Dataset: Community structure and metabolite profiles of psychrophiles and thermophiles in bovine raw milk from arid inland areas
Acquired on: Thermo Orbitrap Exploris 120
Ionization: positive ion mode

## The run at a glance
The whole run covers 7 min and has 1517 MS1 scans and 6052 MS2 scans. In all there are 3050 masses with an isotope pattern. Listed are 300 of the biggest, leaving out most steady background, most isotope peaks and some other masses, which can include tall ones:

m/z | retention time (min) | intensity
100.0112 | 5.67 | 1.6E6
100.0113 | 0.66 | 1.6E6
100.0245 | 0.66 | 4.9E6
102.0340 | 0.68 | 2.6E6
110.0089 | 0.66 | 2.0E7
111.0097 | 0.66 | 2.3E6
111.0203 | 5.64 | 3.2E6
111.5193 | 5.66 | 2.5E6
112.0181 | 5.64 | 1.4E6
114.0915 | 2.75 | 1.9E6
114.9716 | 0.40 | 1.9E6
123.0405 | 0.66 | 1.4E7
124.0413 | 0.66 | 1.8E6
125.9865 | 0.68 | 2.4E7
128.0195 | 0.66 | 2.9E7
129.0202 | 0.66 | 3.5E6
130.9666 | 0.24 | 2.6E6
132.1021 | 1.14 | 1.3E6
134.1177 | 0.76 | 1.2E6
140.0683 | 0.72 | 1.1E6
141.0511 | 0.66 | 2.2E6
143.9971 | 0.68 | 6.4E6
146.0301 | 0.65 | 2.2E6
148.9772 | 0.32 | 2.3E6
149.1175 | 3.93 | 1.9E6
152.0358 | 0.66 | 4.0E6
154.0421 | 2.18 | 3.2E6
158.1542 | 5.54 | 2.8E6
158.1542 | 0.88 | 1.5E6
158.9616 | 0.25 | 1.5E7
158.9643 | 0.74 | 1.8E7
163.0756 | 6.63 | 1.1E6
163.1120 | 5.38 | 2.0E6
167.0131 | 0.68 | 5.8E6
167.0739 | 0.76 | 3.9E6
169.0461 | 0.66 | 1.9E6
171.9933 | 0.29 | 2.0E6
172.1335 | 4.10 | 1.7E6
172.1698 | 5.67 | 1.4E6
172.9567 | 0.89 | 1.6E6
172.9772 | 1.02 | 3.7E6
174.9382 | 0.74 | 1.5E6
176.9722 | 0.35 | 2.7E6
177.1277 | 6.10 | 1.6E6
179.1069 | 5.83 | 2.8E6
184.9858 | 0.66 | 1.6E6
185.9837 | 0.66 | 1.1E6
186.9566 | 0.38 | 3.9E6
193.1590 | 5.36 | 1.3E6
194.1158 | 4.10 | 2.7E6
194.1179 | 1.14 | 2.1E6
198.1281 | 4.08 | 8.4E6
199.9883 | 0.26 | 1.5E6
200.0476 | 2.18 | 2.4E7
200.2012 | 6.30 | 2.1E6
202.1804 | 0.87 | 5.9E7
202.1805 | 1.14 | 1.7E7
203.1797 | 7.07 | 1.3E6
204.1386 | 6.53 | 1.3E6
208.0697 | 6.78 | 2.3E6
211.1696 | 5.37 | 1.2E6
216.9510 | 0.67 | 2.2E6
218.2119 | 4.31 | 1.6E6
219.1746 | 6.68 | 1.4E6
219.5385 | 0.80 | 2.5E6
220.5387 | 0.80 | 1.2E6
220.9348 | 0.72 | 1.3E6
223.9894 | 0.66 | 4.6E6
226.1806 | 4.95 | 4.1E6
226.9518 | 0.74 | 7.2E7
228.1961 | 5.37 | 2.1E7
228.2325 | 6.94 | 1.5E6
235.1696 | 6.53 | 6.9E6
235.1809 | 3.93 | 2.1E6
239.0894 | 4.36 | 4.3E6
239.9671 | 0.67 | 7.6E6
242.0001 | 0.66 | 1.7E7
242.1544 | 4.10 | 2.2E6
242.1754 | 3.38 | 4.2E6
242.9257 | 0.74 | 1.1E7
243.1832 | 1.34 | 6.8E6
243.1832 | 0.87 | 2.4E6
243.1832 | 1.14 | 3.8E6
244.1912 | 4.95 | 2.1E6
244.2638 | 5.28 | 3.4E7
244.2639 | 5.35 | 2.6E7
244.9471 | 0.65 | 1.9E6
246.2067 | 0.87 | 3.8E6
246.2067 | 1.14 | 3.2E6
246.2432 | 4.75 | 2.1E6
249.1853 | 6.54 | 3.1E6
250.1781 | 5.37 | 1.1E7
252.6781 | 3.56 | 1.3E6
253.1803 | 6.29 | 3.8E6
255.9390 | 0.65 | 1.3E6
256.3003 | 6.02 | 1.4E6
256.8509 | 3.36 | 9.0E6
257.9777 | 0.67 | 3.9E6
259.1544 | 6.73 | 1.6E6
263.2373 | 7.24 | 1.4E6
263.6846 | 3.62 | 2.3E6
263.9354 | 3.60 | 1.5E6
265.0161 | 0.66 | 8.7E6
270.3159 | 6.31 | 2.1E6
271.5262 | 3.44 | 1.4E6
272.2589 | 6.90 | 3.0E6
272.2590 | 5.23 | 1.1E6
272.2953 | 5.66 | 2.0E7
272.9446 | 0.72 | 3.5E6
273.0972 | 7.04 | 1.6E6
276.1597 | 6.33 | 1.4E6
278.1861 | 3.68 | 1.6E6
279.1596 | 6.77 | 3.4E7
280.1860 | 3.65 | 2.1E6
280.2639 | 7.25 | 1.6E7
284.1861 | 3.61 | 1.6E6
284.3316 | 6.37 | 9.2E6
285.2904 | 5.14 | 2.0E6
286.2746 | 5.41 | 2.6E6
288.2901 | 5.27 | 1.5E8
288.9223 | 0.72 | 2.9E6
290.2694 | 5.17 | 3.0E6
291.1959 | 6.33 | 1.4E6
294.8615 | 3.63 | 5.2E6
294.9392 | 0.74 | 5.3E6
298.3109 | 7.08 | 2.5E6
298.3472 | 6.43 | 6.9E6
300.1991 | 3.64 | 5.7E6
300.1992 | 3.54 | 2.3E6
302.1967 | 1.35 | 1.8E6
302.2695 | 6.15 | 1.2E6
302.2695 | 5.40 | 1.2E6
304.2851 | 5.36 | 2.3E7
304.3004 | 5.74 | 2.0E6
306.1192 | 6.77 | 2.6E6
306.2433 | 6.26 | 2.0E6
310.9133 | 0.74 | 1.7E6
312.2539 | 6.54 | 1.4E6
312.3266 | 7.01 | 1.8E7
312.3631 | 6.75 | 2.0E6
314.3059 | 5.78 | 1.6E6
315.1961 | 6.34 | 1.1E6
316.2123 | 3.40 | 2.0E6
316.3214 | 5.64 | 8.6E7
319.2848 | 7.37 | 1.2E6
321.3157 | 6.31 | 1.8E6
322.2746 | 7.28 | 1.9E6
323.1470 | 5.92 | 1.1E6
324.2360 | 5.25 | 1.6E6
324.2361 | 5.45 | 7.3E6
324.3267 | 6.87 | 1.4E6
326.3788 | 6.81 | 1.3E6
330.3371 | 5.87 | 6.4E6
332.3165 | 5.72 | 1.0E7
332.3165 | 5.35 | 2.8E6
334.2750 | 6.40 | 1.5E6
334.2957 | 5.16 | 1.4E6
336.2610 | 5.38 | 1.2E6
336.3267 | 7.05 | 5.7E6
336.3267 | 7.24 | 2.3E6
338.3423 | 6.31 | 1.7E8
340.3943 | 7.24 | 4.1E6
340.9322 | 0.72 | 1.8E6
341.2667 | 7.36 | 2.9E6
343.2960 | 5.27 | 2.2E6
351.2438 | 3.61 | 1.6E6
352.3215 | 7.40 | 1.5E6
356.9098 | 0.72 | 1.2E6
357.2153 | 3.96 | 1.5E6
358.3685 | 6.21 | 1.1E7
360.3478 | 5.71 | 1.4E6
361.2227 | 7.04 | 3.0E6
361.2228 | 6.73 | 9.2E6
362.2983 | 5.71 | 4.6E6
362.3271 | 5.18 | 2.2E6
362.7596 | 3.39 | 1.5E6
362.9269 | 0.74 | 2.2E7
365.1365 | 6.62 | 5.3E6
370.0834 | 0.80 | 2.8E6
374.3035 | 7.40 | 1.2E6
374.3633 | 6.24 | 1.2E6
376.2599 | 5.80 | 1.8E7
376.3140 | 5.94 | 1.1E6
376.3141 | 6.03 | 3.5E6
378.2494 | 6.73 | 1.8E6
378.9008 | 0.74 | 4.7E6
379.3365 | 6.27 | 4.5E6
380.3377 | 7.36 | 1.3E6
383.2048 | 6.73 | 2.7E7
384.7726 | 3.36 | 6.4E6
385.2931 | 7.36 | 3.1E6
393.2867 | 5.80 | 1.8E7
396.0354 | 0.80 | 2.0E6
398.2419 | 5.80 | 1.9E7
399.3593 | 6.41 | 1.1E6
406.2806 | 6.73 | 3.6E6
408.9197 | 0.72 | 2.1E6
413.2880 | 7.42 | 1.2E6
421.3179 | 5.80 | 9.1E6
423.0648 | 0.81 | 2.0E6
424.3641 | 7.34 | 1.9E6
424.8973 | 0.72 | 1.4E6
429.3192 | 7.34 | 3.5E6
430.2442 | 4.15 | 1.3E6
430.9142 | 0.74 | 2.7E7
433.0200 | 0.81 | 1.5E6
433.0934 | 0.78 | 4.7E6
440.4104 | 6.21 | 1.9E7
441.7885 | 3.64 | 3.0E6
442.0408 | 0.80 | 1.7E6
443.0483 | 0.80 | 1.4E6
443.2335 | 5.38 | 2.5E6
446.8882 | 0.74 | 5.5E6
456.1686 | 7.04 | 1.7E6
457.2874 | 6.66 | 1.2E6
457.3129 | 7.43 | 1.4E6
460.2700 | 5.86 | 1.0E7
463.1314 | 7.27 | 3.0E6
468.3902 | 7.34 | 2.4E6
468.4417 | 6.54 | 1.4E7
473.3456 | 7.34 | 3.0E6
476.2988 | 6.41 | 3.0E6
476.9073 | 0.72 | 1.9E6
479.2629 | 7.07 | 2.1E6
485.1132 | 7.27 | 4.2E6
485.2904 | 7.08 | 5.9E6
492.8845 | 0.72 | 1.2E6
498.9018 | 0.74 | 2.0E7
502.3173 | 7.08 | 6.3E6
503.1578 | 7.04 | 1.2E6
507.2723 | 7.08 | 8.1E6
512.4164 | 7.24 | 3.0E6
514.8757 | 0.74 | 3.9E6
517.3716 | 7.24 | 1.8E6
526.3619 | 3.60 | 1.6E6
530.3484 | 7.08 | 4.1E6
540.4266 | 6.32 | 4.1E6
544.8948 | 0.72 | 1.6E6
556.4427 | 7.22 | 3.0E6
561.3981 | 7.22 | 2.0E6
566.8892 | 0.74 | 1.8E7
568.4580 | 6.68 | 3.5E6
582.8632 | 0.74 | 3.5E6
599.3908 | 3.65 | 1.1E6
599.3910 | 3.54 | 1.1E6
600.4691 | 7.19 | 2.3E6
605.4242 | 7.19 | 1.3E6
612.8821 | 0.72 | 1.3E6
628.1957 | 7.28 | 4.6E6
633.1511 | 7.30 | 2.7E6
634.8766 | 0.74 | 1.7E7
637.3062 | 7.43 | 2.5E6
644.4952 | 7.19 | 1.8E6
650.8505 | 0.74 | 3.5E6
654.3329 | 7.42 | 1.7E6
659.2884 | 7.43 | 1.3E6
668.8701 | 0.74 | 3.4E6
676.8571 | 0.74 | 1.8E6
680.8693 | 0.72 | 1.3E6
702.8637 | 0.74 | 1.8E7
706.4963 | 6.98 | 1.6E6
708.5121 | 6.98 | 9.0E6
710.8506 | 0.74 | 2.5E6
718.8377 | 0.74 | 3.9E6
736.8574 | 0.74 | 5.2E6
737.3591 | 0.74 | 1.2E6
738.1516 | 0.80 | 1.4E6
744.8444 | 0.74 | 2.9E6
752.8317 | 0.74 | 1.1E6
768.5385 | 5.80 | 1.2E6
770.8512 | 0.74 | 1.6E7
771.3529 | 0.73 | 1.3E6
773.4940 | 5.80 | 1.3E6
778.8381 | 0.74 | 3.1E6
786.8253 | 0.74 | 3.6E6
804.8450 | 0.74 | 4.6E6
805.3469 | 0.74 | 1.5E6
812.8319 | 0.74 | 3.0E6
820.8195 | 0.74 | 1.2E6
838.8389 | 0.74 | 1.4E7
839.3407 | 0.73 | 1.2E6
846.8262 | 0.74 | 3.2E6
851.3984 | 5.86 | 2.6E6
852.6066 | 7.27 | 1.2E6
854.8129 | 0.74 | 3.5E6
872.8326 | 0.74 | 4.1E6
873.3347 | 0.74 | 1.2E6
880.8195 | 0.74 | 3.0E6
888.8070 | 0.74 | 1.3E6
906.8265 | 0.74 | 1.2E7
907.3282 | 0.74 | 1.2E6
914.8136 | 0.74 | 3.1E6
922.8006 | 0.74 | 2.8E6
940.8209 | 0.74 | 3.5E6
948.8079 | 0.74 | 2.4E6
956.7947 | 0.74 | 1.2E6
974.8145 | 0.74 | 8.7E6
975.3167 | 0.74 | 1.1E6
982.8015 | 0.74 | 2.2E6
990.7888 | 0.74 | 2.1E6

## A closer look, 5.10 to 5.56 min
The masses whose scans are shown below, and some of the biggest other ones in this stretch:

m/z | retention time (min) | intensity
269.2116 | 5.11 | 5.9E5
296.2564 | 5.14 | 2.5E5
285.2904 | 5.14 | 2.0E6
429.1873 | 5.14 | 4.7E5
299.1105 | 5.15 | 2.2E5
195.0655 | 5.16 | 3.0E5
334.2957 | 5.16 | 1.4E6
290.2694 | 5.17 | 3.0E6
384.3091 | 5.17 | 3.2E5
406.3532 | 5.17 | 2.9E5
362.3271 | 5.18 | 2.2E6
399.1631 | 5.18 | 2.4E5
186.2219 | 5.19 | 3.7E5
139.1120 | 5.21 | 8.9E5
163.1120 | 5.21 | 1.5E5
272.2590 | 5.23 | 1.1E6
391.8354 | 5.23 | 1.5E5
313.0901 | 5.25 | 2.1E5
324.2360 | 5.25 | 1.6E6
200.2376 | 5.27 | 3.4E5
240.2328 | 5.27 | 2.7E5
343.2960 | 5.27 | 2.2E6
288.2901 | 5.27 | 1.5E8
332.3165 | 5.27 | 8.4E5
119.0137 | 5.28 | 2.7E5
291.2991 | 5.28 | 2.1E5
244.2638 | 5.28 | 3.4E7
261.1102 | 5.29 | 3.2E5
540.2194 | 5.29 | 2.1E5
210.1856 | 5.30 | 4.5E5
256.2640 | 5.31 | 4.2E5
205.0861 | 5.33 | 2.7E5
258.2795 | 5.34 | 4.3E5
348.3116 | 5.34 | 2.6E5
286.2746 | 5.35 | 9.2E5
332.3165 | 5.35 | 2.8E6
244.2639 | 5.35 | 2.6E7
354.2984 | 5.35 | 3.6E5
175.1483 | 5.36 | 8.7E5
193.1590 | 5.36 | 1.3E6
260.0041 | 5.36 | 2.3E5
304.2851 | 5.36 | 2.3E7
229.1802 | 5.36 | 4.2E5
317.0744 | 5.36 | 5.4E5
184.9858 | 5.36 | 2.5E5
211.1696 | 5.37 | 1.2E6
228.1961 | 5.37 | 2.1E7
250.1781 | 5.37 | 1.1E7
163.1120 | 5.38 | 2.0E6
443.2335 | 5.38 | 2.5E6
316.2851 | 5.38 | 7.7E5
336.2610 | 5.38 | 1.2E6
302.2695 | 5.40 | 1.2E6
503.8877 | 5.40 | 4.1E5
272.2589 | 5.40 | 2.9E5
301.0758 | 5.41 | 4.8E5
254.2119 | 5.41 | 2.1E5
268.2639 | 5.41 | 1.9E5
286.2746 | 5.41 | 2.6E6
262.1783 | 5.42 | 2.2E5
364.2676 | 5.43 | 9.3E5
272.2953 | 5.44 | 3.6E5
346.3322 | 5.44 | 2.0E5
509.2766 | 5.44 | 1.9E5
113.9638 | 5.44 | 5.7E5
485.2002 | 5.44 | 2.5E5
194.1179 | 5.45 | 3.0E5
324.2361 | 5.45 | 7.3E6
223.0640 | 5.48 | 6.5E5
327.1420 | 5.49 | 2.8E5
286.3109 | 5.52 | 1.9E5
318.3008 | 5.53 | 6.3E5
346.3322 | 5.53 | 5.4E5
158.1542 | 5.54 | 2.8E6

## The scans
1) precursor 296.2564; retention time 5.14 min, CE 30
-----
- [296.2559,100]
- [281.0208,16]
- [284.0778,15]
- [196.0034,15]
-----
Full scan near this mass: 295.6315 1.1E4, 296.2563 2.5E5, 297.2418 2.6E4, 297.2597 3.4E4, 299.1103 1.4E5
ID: The ion is C16H35NNaO2+. Another ion of the same compound would help confirm this.

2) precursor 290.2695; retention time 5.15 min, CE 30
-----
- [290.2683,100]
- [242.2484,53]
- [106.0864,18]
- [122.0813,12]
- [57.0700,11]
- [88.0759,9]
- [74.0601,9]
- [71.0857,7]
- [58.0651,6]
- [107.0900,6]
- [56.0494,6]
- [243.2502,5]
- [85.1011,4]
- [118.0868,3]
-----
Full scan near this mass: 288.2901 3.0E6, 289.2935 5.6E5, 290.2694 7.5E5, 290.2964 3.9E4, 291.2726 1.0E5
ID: The ion is C16H36NO3+.
Fragment ions: 56.0494: C3H6N+ | 57.0700: C4H9+ | 58.0651: C3H8N+ | 71.0857: C5H11+ | 74.0601: C3H8NO+ | 85.1011: C6H13+ | 88.0759: C4H10NO+ | 106.0864: C4H12NO2+ (C12H24O lost) | 118.0868: C5H12NO2+ (C11H24O lost) | 122.0813: C4H12NO3+ (C12H24 lost) | 242.2484: C15H32NO+ (CH4O2 lost) | 290.2683: precursor

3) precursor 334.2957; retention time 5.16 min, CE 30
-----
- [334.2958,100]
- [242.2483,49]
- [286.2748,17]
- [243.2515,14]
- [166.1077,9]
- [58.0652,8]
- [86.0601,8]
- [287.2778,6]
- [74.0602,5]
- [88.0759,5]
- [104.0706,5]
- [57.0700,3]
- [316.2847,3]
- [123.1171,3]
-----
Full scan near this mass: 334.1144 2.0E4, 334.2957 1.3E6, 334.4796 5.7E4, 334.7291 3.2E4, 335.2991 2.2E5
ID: Likely formula C18H39NO4 ([M+H]+, ion C18H40NO4+). Likely class: Organonitrogen compounds.
Chance of each structure for C18H39NO4 [M+H]+: CCCCCCCCCCCC[N+]([O-])(CCO)CCOCCO (in silico) 0.12 | 3-[2,3-dihydroxypropyl(dodecyl)amino]propane-1,2-diol, CCCCCCCCCCCCN(CC(O)CO)CC(O)CO 0.11 | none of these 0.77
Fragment ions: 57.0700: C4H9+ | 58.0652: C3H8N+ | 74.0602: C3H8NO+ | 86.0601: C4H8NO+ | 88.0759: C4H10NO+ | 104.0706: C4H10NO2+ | 123.1171: C9H15+ | 166.1077: C6H16NO4+ (C12H24 lost) | 242.2483: C15H32NO+ (C3H8O3 lost) | 286.2748: C17H36NO2+ (CH4O2 lost) | 316.2847: C18H38NO3+ (H2O lost) | 334.2958: precursor

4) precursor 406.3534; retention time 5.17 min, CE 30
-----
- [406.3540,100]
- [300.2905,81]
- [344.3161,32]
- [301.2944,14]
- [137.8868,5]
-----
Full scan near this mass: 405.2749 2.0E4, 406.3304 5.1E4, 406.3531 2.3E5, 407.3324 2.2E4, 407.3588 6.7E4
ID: Likely formula C22H47NO5 ([M+H]+, ion C22H48NO5+).
Chance of each structure for C22H47NO5 [M+H]+: CCCCCCCCCCCCN(CCOCCO)CCOCCOCCO 0.49 | none of these 0.51
Fragment ions: 300.2905: C18H38NO2+ (C4H10O3 lost) | 344.3161: C20H42NO3+ (C2H6O2 lost) | 406.3540: precursor

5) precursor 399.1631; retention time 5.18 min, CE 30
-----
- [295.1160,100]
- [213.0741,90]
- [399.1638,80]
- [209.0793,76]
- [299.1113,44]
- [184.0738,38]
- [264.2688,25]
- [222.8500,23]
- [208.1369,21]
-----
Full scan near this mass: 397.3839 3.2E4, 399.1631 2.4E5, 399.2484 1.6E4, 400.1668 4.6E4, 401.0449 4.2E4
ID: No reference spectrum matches. Ranked ion formulas (unconfirmed): C17H28NaO9+, score 0.85. The first would be C17H28O9 as [M+Na]+. Assuming C17H28NaO9+: assigned product ions: 299.1113 C12H20NaO7+, 295.1160 C13H20NaO6+, 213.0741 C8H14NaO5+, 209.0793 C9H14NaO4+.

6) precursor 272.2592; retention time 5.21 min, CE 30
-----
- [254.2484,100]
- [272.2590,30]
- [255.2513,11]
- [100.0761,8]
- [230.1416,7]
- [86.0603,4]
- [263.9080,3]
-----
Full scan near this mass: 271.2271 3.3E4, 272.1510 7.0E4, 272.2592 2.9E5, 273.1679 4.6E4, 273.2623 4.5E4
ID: The ion is C16H34NO2+. May be an in-source fragment.
Fragment ions: 86.0603: C4H8NO+ (C12H26O lost) | 100.0761: C5H10NO+ (C11H24O lost) | 254.2484: C16H32NO+ (H2O lost) | 272.2590: precursor

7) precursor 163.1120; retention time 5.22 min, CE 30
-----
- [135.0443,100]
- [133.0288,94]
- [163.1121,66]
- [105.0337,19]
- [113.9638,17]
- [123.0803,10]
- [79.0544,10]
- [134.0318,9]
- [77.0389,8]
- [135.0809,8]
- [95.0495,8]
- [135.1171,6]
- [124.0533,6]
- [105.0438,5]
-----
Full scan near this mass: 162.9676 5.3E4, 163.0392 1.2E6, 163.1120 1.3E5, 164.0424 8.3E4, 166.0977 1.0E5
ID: The ion is C11H15O+. This scan alone may not settle the call. The spectrum may be mixed.

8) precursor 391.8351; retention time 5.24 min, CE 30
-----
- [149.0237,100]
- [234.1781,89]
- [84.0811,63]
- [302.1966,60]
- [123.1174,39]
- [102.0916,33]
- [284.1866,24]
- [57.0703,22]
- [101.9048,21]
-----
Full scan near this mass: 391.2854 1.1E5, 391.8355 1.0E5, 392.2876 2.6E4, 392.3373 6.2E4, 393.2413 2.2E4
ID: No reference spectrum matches. Formula: undetermined. Fragments with one fitting formula: 123.1174 C9H15+, 102.0916 C5H12NO+, 84.0811 C5H10N+, 57.0703 C4H9+. Possible markers: 84.0811 (lysine or pipecolate immonium). The spectrum may be mixed.

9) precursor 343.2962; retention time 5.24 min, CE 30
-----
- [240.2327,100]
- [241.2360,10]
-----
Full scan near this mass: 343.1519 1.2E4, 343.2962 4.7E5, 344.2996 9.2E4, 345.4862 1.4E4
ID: The ion is C19H39N2O3+. Likely class: Carboxylic acids and derivatives.
Fragment ions: 240.2327: C15H30NO+ (C4H9NO2 lost)

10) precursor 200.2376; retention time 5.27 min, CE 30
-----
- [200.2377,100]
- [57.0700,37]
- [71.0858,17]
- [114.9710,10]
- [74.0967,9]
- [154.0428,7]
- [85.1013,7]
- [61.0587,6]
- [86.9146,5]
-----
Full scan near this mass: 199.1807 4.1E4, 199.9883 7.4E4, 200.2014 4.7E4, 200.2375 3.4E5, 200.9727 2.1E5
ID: The ion is C13H30N+. Likely class: Organonitrogen compounds.
Fragment ions: 57.0700: C4H9+ (C9H21N lost) | 71.0858: C5H11+ (C8H19N lost) | 74.0967: C4H12N+ (C9H18 lost) | 85.1013: C6H13+ (C7H17N lost) | 200.2377: precursor

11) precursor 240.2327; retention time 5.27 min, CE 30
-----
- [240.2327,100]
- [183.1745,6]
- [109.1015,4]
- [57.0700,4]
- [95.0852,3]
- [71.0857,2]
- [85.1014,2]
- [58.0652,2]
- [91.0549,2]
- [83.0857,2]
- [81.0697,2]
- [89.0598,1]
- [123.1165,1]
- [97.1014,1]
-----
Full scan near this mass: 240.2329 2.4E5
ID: Appears at about the same time as scan 9, which has this ion among its fragments, so it may be a piece broken off in the ion source. Going by this scan only: The ion is C15H30NO+.
Chance of each structure: Lauric isopropanolamide, CCCCCCCCCCCC(=O)NCC(C)O as [M+H-H2O]+ 0.15 | N-cyclopropyldodecanamide, CCCCCCCCCCCC(=O)NC1CC1 as [M+H]+ 0.04 | N-(3-hydroxypropyl)dodecanamide, CCCCCCCCCCCC(=O)NCCCO as [M+H-H2O]+ 0.04 | none of these 0.77
Fragment ions: 57.0700: C4H9+ (C11H21NO lost) | 58.0652: C3H8N+ (C12H22O lost) | 71.0857: C5H11+ (C10H19NO lost) | 81.0697: C6H9+ (C9H21NO lost) | 83.0857: C6H11+ (C9H19NO lost) | 85.1014: C6H13+ (C9H17NO lost) | 91.0549: C7H7+ | 95.0852: C7H11+ (C8H19NO lost) | 97.1014: C7H13+ (C8H17NO lost) | 109.1015: C8H13+ (C7H17NO lost) | 123.1165: C9H15+ (C6H15NO lost) | 183.1745: C12H23O+ (C3H7N lost) | 240.2327: precursor

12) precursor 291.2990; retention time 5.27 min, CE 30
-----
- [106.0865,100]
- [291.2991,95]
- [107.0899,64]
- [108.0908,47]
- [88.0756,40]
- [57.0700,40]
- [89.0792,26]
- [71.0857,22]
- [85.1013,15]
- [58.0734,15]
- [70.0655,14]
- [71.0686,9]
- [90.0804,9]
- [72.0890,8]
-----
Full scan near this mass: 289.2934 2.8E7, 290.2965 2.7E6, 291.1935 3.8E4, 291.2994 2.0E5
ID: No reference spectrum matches. Formula: undetermined. Fragments with one fitting formula: 106.0865 C4H12NO2+, 88.0756 C4H10NO+, 85.1013 C6H13+, 71.0857 C5H11+, 70.0655 C4H8N+, 57.0700 C4H9+.

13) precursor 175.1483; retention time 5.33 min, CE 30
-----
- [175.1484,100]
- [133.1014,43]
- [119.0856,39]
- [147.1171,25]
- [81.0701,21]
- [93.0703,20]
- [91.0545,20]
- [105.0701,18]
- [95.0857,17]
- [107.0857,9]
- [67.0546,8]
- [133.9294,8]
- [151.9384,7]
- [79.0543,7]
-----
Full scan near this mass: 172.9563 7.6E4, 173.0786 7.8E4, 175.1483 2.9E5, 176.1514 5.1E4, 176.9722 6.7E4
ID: The ion is C13H19+. May be an in-source fragment.
Fragment ions: 67.0546: C5H7+ (C8H12 lost) | 79.0543: C6H7+ (C7H12 lost) | 81.0701: C6H9+ (C7H10 lost) | 91.0545: C7H7+ (C6H12 lost) | 93.0703: C7H9+ (C6H10 lost) | 95.0857: C7H11+ (C6H8 lost) | 105.0701: C8H9+ (C5H10 lost) | 107.0857: C8H11+ (C5H8 lost) | 119.0856: C9H11+ (C4H8 lost) | 133.1014: C10H13+ (C3H6 lost) | 147.1171: C11H15+ (C2H4 lost) | 175.1484: precursor

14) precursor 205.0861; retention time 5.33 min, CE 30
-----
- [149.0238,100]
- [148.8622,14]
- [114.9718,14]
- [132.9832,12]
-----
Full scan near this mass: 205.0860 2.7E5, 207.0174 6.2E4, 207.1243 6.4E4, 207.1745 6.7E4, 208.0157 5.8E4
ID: Likely formula C12H12O3 ([M+H]+, ion C12H13O3+).
Chance of each structure for C12H14O4 [M+H-H2O]+: Monobutyl phthalate, CCCCOC(=O)c1ccccc1C(=O)O 0.13 | none of these 0.87
Fragment ions: 149.0238: C8H5O3+ (C4H8 lost)

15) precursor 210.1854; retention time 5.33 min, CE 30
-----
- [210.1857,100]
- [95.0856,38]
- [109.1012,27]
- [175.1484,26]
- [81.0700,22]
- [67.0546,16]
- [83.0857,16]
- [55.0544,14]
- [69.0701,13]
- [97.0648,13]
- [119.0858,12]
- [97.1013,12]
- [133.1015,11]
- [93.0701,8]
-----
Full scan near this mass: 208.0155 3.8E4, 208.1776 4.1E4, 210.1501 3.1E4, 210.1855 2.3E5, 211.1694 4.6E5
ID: The ion is C13H24NO+.
Fragment ions: 55.0544: C4H7+ (C9H17NO lost) | 67.0546: C5H7+ (C8H17NO lost) | 69.0701: C5H9+ (C8H15NO lost) | 81.0700: C6H9+ (C7H15NO lost) | 83.0857: C6H11+ (C7H13NO lost) | 93.0701: C7H9+ (C6H15NO lost) | 95.0856: C7H11+ (C6H13NO lost) | 97.0648: C6H9O+ (C7H15N lost) | 97.1013: C7H13+ (C6H11NO lost) | 109.1012: C8H13+ (C5H11NO lost) | 133.1015: C10H13+ | 175.1484: C13H19+ (H2O + NH3 lost) | 210.1857: precursor

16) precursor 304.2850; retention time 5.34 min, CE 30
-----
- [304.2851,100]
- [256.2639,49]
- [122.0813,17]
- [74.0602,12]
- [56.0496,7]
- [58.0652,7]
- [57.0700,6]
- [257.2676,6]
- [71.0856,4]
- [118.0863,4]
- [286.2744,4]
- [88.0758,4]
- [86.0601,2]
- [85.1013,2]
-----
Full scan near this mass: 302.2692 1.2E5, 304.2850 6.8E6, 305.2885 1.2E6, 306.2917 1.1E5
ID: The ion is C17H38NO3+. Likely class: Organonitrogen compounds.
Fragment ions: 56.0496: C3H6N+ | 57.0700: C4H9+ | 58.0652: C3H8N+ | 71.0856: C5H11+ | 74.0602: C3H8NO+ | 85.1013: C6H13+ | 86.0601: C4H8NO+ | 88.0758: C4H10NO+ | 118.0863: C5H12NO2+ (C12H26O lost) | 122.0813: C4H12NO3+ (C13H26 lost) | 256.2639: C16H34NO+ (CH4O2 lost) | 286.2744: C17H36NO2+ (H2O lost) | 304.2851: precursor

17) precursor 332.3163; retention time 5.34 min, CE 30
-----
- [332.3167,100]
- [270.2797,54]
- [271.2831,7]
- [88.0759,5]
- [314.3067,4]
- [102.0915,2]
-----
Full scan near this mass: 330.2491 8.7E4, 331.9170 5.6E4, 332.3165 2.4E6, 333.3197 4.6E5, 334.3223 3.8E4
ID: Likely formula C19H41NO3 ([M+H]+, ion C19H42NO3+).
Chance of each structure for C19H41NO3 [M+H]+: CCCCCCCCCCCCCN(CCO)CCOCCO (in silico) 0.20 | none of these 0.80
Fragment ions: 88.0759: C4H10NO+ | 102.0915: C5H12NO+ | 270.2797: C17H36NO+ (C2H6O2 lost) | 314.3067: C19H40NO2+ (H2O lost) | 332.3167: precursor

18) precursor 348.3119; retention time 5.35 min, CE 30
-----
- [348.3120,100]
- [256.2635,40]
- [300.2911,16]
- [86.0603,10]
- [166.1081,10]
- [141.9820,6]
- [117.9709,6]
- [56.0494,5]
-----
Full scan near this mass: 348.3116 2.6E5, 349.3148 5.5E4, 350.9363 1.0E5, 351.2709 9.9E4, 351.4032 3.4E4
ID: Likely formula C19H41NO4 ([M+H]+, ion C19H42NO4+). Likely class: Organonitrogen compounds.
Chance of each structure for C19H41NO4 [M+H]+: CCCCCCCCCCCCC[N+]([O-])(CCO)CCOCCO (in silico) 0.20 | none of these 0.80
Fragment ions: 56.0494: C3H6N+ | 86.0603: C4H8NO+ | 166.1081: C6H16NO4+ (C13H26 lost) | 256.2635: C16H34NO+ (C3H8O3 lost) | 300.2911: C18H38NO2+ (CH4O2 lost) | 348.3120: precursor

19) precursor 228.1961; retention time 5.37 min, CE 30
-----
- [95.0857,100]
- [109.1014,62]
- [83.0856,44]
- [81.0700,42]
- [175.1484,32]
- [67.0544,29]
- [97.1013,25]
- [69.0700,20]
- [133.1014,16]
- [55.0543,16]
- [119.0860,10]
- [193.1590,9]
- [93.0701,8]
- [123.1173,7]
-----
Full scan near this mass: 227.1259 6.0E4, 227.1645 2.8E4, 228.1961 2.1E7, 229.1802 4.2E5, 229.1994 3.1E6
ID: The ion is C13H26NO2+.
Fragment ions: 55.0543: C4H7+ (C9H19NO2 lost) | 67.0544: C5H7+ (C8H19NO2 lost) | 69.0700: C5H9+ (C8H17NO2 lost) | 81.0700: C6H9+ (C7H17NO2 lost) | 83.0856: C6H11+ (C7H15NO2 lost) | 93.0701: C7H9+ | 95.0857: C7H11+ (C6H15NO2 lost) | 97.1013: C7H13+ (C6H13NO2 lost) | 109.1014: C8H13+ (C5H13NO2 lost) | 119.0860: C9H11+ | 123.1173: C9H15+ (C4H11NO2 lost) | 133.1014: C10H13+ | 175.1484: C13H19+ (2 H2O + NH3 lost) | 193.1590: C13H21O+ (H2O + NH3 lost)

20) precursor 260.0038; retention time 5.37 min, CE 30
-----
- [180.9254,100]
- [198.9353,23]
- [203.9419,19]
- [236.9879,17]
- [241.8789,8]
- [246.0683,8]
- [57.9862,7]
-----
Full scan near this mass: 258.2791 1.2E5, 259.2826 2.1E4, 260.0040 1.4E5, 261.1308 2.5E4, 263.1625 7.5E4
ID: Likely inorganic or metal-containing ion.

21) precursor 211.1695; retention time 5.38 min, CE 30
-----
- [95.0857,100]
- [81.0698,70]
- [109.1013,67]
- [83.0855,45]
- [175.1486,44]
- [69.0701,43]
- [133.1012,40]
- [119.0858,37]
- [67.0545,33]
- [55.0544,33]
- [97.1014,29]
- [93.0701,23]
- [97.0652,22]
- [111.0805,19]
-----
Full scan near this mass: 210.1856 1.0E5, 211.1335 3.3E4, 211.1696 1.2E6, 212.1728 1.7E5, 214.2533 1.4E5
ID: The ion is C13H23O2+.
Fragment ions: 55.0544: C4H7+ (C9H16O2 lost) | 67.0545: C5H7+ (C8H16O2 lost) | 69.0701: C5H9+ (C8H14O2 lost) | 81.0698: C6H9+ (C7H14O2 lost) | 83.0855: C6H11+ (C7H12O2 lost) | 93.0701: C7H9+ (C6H14O2 lost) | 95.0857: C7H11+ (C6H12O2 lost) | 97.0652: C6H9O+ (C7H14O lost) | 97.1014: C7H13+ (C6H10O2 lost) | 109.1013: C8H13+ (C5H10O2 lost) | 111.0805: C7H11O+ (C6H12O lost) | 133.1012: C10H13+ | 175.1486: C13H19+ (2 H2O lost)

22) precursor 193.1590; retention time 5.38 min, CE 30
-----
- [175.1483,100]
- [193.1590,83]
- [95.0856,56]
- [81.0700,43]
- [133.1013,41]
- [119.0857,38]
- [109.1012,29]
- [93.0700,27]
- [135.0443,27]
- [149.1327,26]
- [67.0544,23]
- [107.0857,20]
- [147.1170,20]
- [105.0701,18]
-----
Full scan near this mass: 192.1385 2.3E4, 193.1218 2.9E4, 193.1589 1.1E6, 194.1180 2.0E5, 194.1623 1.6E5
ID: The ion is C13H21O+. May be an in-source fragment.
Fragment ions: 67.0544: C5H7+ (C8H14O lost) | 81.0700: C6H9+ (C7H12O lost) | 93.0700: C7H9+ (C6H12O lost) | 95.0856: C7H11+ (C6H10O lost) | 105.0701: C8H9+ (C5H12O lost) | 107.0857: C8H11+ (C5H10O lost) | 109.1012: C8H13+ (C5H8O lost) | 119.0857: C9H11+ (C4H10O lost) | 133.1013: C10H13+ (C3H8O lost) | 147.1170: C11H15+ (C2H6O lost) | 149.1327: C11H17+ (C2H4O lost) | 175.1483: C13H19+ (H2O lost) | 193.1590: precursor

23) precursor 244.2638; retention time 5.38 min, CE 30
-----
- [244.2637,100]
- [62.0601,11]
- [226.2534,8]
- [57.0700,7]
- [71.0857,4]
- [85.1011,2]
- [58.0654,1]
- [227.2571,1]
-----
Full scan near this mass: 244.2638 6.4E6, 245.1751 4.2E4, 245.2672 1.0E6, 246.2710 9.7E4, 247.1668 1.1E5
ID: Likely formula C15H33NO ([M+H]+, ion C15H34NO+).
Chance of each structure for C15H33NO [M+H]+: 2-(tridecan-2-ylamino)ethanol, CCCCCCCCCCCC(C)NCCO 0.15 | none of these 0.85
Fragment ions: 57.0700: C4H9+ (C11H25NO lost) | 58.0654: C3H8N+ (C12H26O lost) | 62.0601: C2H8NO+ (C13H26 lost) | 71.0857: C5H11+ (C10H23NO lost) | 85.1011: C6H13+ (C9H21NO lost) | 226.2534: C15H32N+ (H2O lost) | 244.2637: precursor

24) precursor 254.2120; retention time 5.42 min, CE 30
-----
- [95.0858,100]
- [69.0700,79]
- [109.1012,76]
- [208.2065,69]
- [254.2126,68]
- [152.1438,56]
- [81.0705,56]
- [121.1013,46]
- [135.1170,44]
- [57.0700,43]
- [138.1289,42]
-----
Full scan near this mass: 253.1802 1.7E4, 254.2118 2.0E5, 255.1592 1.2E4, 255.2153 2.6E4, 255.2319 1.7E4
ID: The ion is C15H28NO2+.
Fragment ions: 57.0700: C4H9+ (C11H19NO2 lost) | 69.0700: C5H9+ (C10H19NO2 lost) | 81.0705: C6H9+ (C9H19NO2 lost) | 95.0858: C7H11+ (C8H17NO2 lost) | 109.1012: C8H13+ (C7H15NO2 lost) | 121.1013: C9H13+ (C6H15NO2 lost) | 135.1170: C10H15+ (C5H13NO2 lost) | 138.1289: C9H16N+ (C6H12O2 lost) | 152.1438: C10H18N+ (C5H10O2 lost) | 208.2065: C14H26N+ (CH2O2 lost) | 254.2126: precursor

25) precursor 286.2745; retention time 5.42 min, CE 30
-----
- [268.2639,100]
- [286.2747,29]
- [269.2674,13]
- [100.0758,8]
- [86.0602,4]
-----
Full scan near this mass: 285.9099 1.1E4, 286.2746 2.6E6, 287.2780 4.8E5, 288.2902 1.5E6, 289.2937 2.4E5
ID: Likely formula C17H35NO2 ([M+H]+, ion C17H36NO2+).
Fragment ions: 86.0602: C4H8NO+ | 100.0758: C5H10NO+ (C12H26O lost) | 268.2639: C17H34NO+ (H2O lost) | 286.2747: precursor

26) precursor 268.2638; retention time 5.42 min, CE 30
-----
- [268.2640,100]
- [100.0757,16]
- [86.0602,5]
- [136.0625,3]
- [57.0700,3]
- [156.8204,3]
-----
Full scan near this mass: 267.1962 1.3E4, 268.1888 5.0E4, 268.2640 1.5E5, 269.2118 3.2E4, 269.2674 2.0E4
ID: Comes out with scan 25, and together they fit one molecule, C17H35NO2, as [M+H]+ there and [M+H-H2O]+ here. The ion is then C17H34NO+.
Chance of each structure for C17H33NO [M+H]+: 1-tridecylpyrrolidin-2-one, CCCCCCCCCCCCCN1CCCC1=O 0.05 | N-dodecylpent-4-enamide, C=CCCC(=O)NCCCCCCCCCCCC 0.03 | none of these 0.92
Fragment ions: 57.0700: C4H9+ | 86.0602: C4H8NO+ (C13H26 lost) | 100.0757: C5H10NO+ (C12H24 lost) | 268.2640: precursor

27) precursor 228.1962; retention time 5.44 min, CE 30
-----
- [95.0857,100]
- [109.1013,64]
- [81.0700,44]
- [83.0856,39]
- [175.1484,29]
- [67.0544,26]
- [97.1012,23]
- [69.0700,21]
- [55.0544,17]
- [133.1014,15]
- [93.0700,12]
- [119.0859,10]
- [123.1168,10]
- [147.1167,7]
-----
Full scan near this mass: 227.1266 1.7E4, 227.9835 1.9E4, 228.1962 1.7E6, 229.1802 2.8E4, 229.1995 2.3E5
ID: The ion is C13H26NO2+. Likely class: Fatty Acyls.
Fragment ions: 55.0544: C4H7+ (C9H19NO2 lost) | 67.0544: C5H7+ (C8H19NO2 lost) | 69.0700: C5H9+ (C8H17NO2 lost) | 81.0700: C6H9+ (C7H17NO2 lost) | 83.0856: C6H11+ (C7H15NO2 lost) | 93.0700: C7H9+ | 95.0857: C7H11+ (C6H15NO2 lost) | 97.1012: C7H13+ (C6H13NO2 lost) | 109.1013: C8H13+ (C5H13NO2 lost) | 119.0859: C9H11+ | 123.1168: C9H15+ (C4H11NO2 lost) | 133.1014: C10H13+ | 147.1167: C11H15+ | 175.1484: C13H19+ (2 H2O + NH3 lost)

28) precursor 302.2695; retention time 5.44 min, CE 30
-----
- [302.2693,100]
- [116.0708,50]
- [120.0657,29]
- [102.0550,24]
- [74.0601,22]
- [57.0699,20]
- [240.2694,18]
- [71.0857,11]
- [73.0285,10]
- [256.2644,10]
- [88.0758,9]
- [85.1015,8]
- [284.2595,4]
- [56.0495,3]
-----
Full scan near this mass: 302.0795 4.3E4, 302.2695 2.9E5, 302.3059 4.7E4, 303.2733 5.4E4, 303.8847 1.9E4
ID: Likely formula C17H35NO3 ([M+H]+, ion C17H36NO3+).
Fragment ions: 56.0495: C3H6N+ | 57.0699: C4H9+ | 71.0857: C5H11+ | 73.0285: C3H5O2+ | 74.0601: C3H8NO+ | 85.1015: C6H13+ | 88.0758: C4H10NO+ | 102.0550: C4H8NO2+ | 116.0708: C5H10NO2+ (C12H26O lost) | 120.0657: C4H10NO3+ (C13H26 lost) | 240.2694: C16H34N+ (CH2O3 lost) | 256.2644: C16H34NO+ (CH2O2 lost) | 284.2595: C17H34NO2+ (H2O lost) | 302.2693: precursor

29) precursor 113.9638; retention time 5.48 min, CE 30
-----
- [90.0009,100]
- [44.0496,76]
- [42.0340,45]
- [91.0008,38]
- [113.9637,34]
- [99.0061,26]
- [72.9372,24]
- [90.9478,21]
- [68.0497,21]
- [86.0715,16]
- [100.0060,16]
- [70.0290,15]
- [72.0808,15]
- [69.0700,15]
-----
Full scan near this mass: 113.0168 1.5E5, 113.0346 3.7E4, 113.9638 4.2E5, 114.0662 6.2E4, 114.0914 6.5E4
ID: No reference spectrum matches. Formula: undetermined.

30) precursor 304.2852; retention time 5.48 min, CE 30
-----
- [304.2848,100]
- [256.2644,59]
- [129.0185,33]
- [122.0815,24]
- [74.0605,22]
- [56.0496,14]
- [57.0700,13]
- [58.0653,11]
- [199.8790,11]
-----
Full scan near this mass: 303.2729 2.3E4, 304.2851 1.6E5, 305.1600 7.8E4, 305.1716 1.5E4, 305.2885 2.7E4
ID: Best ion formula, uncertain: C17H38NO3+.
Chance of each structure for C17H37NO3 [M+H]+: N,N-bis(2-hydroxyethyl)tridecan-1-amine oxide, CCCCCCCCCCCCC[N+]([O-])(CCO)CCO 0.32 | none of these 0.68
Fragment ions: 56.0496: C3H6N+ | 57.0700: C4H9+ | 58.0653: C3H8N+ | 74.0605: C3H8NO+ | 122.0815: C4H12NO3+ (C13H26 lost) | 256.2644: C16H34NO+ (CH4O2 lost) | 304.2848: precursor

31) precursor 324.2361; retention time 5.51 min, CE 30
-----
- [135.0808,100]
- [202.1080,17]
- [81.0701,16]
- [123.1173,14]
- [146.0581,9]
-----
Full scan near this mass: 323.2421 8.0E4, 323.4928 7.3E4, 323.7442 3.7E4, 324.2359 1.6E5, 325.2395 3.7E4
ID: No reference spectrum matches. Ranked ion formulas (unconfirmed): C19H34NOS+, score 0.87. The first would be C19H33NOS as [M+H]+. Assuming C19H34NOS+: fragments: 135.0808 C9H11O+, 123.1173 C9H15+, 81.0701 C6H9+.

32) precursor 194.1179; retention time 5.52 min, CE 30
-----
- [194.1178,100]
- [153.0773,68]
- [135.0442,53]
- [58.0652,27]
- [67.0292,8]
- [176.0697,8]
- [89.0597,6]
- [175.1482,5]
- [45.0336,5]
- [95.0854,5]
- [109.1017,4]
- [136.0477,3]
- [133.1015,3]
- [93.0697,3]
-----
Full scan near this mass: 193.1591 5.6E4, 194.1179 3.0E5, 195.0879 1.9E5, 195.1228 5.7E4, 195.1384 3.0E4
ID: Likely formula C11H16NO2 ([M]+, ion C11H16NO2+).

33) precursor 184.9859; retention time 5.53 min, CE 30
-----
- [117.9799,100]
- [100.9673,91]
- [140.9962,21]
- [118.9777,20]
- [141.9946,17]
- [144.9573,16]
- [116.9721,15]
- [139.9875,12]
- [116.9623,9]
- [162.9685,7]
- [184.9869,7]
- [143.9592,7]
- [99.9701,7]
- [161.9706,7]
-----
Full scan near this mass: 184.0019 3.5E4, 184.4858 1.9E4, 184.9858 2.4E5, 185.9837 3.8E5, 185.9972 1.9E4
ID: Likely inorganic or metal-containing ion.

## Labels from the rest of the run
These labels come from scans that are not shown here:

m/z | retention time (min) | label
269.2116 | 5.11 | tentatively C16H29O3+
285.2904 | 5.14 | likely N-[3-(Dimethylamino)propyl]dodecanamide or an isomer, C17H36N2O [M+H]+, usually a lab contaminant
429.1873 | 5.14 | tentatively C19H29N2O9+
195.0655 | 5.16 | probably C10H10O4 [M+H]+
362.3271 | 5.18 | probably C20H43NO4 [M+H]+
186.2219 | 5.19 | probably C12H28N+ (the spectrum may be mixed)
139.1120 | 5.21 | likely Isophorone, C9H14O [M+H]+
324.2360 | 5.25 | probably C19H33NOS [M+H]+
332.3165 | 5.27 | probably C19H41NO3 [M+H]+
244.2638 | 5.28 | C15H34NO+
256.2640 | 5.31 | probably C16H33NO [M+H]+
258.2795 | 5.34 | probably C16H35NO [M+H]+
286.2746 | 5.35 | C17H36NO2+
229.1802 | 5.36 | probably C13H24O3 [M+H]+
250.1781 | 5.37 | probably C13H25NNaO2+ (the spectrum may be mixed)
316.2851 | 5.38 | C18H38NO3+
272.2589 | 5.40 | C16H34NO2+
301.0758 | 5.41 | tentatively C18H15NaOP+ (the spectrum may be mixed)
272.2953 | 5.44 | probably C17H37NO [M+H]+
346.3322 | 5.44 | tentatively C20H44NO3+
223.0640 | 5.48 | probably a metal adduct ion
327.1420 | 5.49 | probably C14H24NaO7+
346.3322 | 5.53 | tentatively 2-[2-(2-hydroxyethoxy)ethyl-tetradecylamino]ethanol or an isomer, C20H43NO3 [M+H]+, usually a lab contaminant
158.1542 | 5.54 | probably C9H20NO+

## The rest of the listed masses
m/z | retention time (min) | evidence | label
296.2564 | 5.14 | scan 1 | probably C16H35NNaO2+
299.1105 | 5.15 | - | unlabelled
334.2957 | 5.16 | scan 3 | probably C18H39NO4 [M+H]+
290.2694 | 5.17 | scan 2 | C16H36NO3+
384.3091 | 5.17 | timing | probably [M+Na]+ of the molecule that gives 362.3271 (C20H43NO4)
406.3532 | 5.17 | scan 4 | probably C22H47NO5 [M+H]+
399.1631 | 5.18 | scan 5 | unlabelled
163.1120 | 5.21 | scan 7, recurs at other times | probably C11H15O+ (the spectrum may be mixed) (perhaps background, or a peak's tail)
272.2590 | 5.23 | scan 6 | C16H34NO2+
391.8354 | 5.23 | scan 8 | unlabelled
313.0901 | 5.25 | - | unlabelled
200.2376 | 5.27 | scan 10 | C13H30N+
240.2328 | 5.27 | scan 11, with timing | C15H30NO+, probably an in-source fragment of the molecule that gives 343.2960 (C19H39N2O3+)
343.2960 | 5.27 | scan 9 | C19H39N2O3+
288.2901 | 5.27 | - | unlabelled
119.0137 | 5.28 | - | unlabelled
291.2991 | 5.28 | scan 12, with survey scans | probably an isotope peak of 288.2901
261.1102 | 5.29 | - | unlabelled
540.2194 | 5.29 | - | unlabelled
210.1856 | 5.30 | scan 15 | C13H24NO+
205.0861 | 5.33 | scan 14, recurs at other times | probably C12H12O3 [M+H]+ (perhaps background, or a peak's tail)
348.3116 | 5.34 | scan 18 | probably C19H41NO4 [M+H]+
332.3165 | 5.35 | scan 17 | probably C19H41NO3 [M+H]+
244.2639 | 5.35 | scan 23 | probably C15H33NO [M+H]+
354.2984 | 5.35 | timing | probably [M+Na]+ of the molecule that gives 332.3165 (C19H41NO3)
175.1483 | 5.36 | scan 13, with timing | C13H19+, probably an in-source fragment of the molecule that gives 228.1961 (C13H26NO2+)
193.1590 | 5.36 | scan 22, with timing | probably [M+H-2H2O]+ of the molecule that gives 229.1802 (C13H24O3)
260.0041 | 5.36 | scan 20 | probably an inorganic or metal-containing ion
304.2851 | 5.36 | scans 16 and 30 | C17H38NO3+
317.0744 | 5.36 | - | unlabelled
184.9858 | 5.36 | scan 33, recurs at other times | probably an inorganic or metal-containing ion (perhaps background, or a peak's tail)
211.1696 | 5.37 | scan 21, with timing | probably [M+H-H2O]+ of the molecule that gives 229.1802 (C13H24O3)
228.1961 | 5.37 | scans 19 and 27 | C13H26NO2+
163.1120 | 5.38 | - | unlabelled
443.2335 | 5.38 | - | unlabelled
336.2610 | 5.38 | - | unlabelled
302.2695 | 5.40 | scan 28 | probably C17H35NO3 [M+H]+
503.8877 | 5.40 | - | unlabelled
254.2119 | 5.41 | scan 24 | C15H28NO2+
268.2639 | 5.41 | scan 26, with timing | probably [M+H-H2O]+ of the molecule that gives 286.2746 (C17H35NO2)
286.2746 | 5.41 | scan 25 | probably C17H35NO2 [M+H]+
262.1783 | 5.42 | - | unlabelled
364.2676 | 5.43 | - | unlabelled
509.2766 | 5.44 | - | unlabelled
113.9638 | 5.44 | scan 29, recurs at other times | unlabelled (perhaps background, or a peak's tail)
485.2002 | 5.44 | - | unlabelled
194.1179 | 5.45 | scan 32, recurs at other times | probably C11H16NO2 [M]+ (perhaps background, or a peak's tail)
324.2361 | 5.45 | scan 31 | unlabelled
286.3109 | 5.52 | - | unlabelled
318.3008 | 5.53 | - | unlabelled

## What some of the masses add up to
- At 5.18 min, 2 masses probably come from one molecule, C20H43NO4: 362.3271 [M+H]+ and 384.3091 [M+Na]+.
- At 5.35 min, 2 masses probably come from one molecule, C19H41NO3: 332.3165 [M+H]+ and 354.2984 [M+Na]+.
- At 5.36 min, 3 masses probably come from one molecule, C13H24O3: 229.1802 [M+H]+, 211.1696 [M+H-H2O]+ and 193.1590 [M+H-2H2O]+.
- At 5.41 min, 2 masses probably come from one molecule, C17H35NO2: 286.2746 [M+H]+ and 268.2639 [M+H-H2O]+.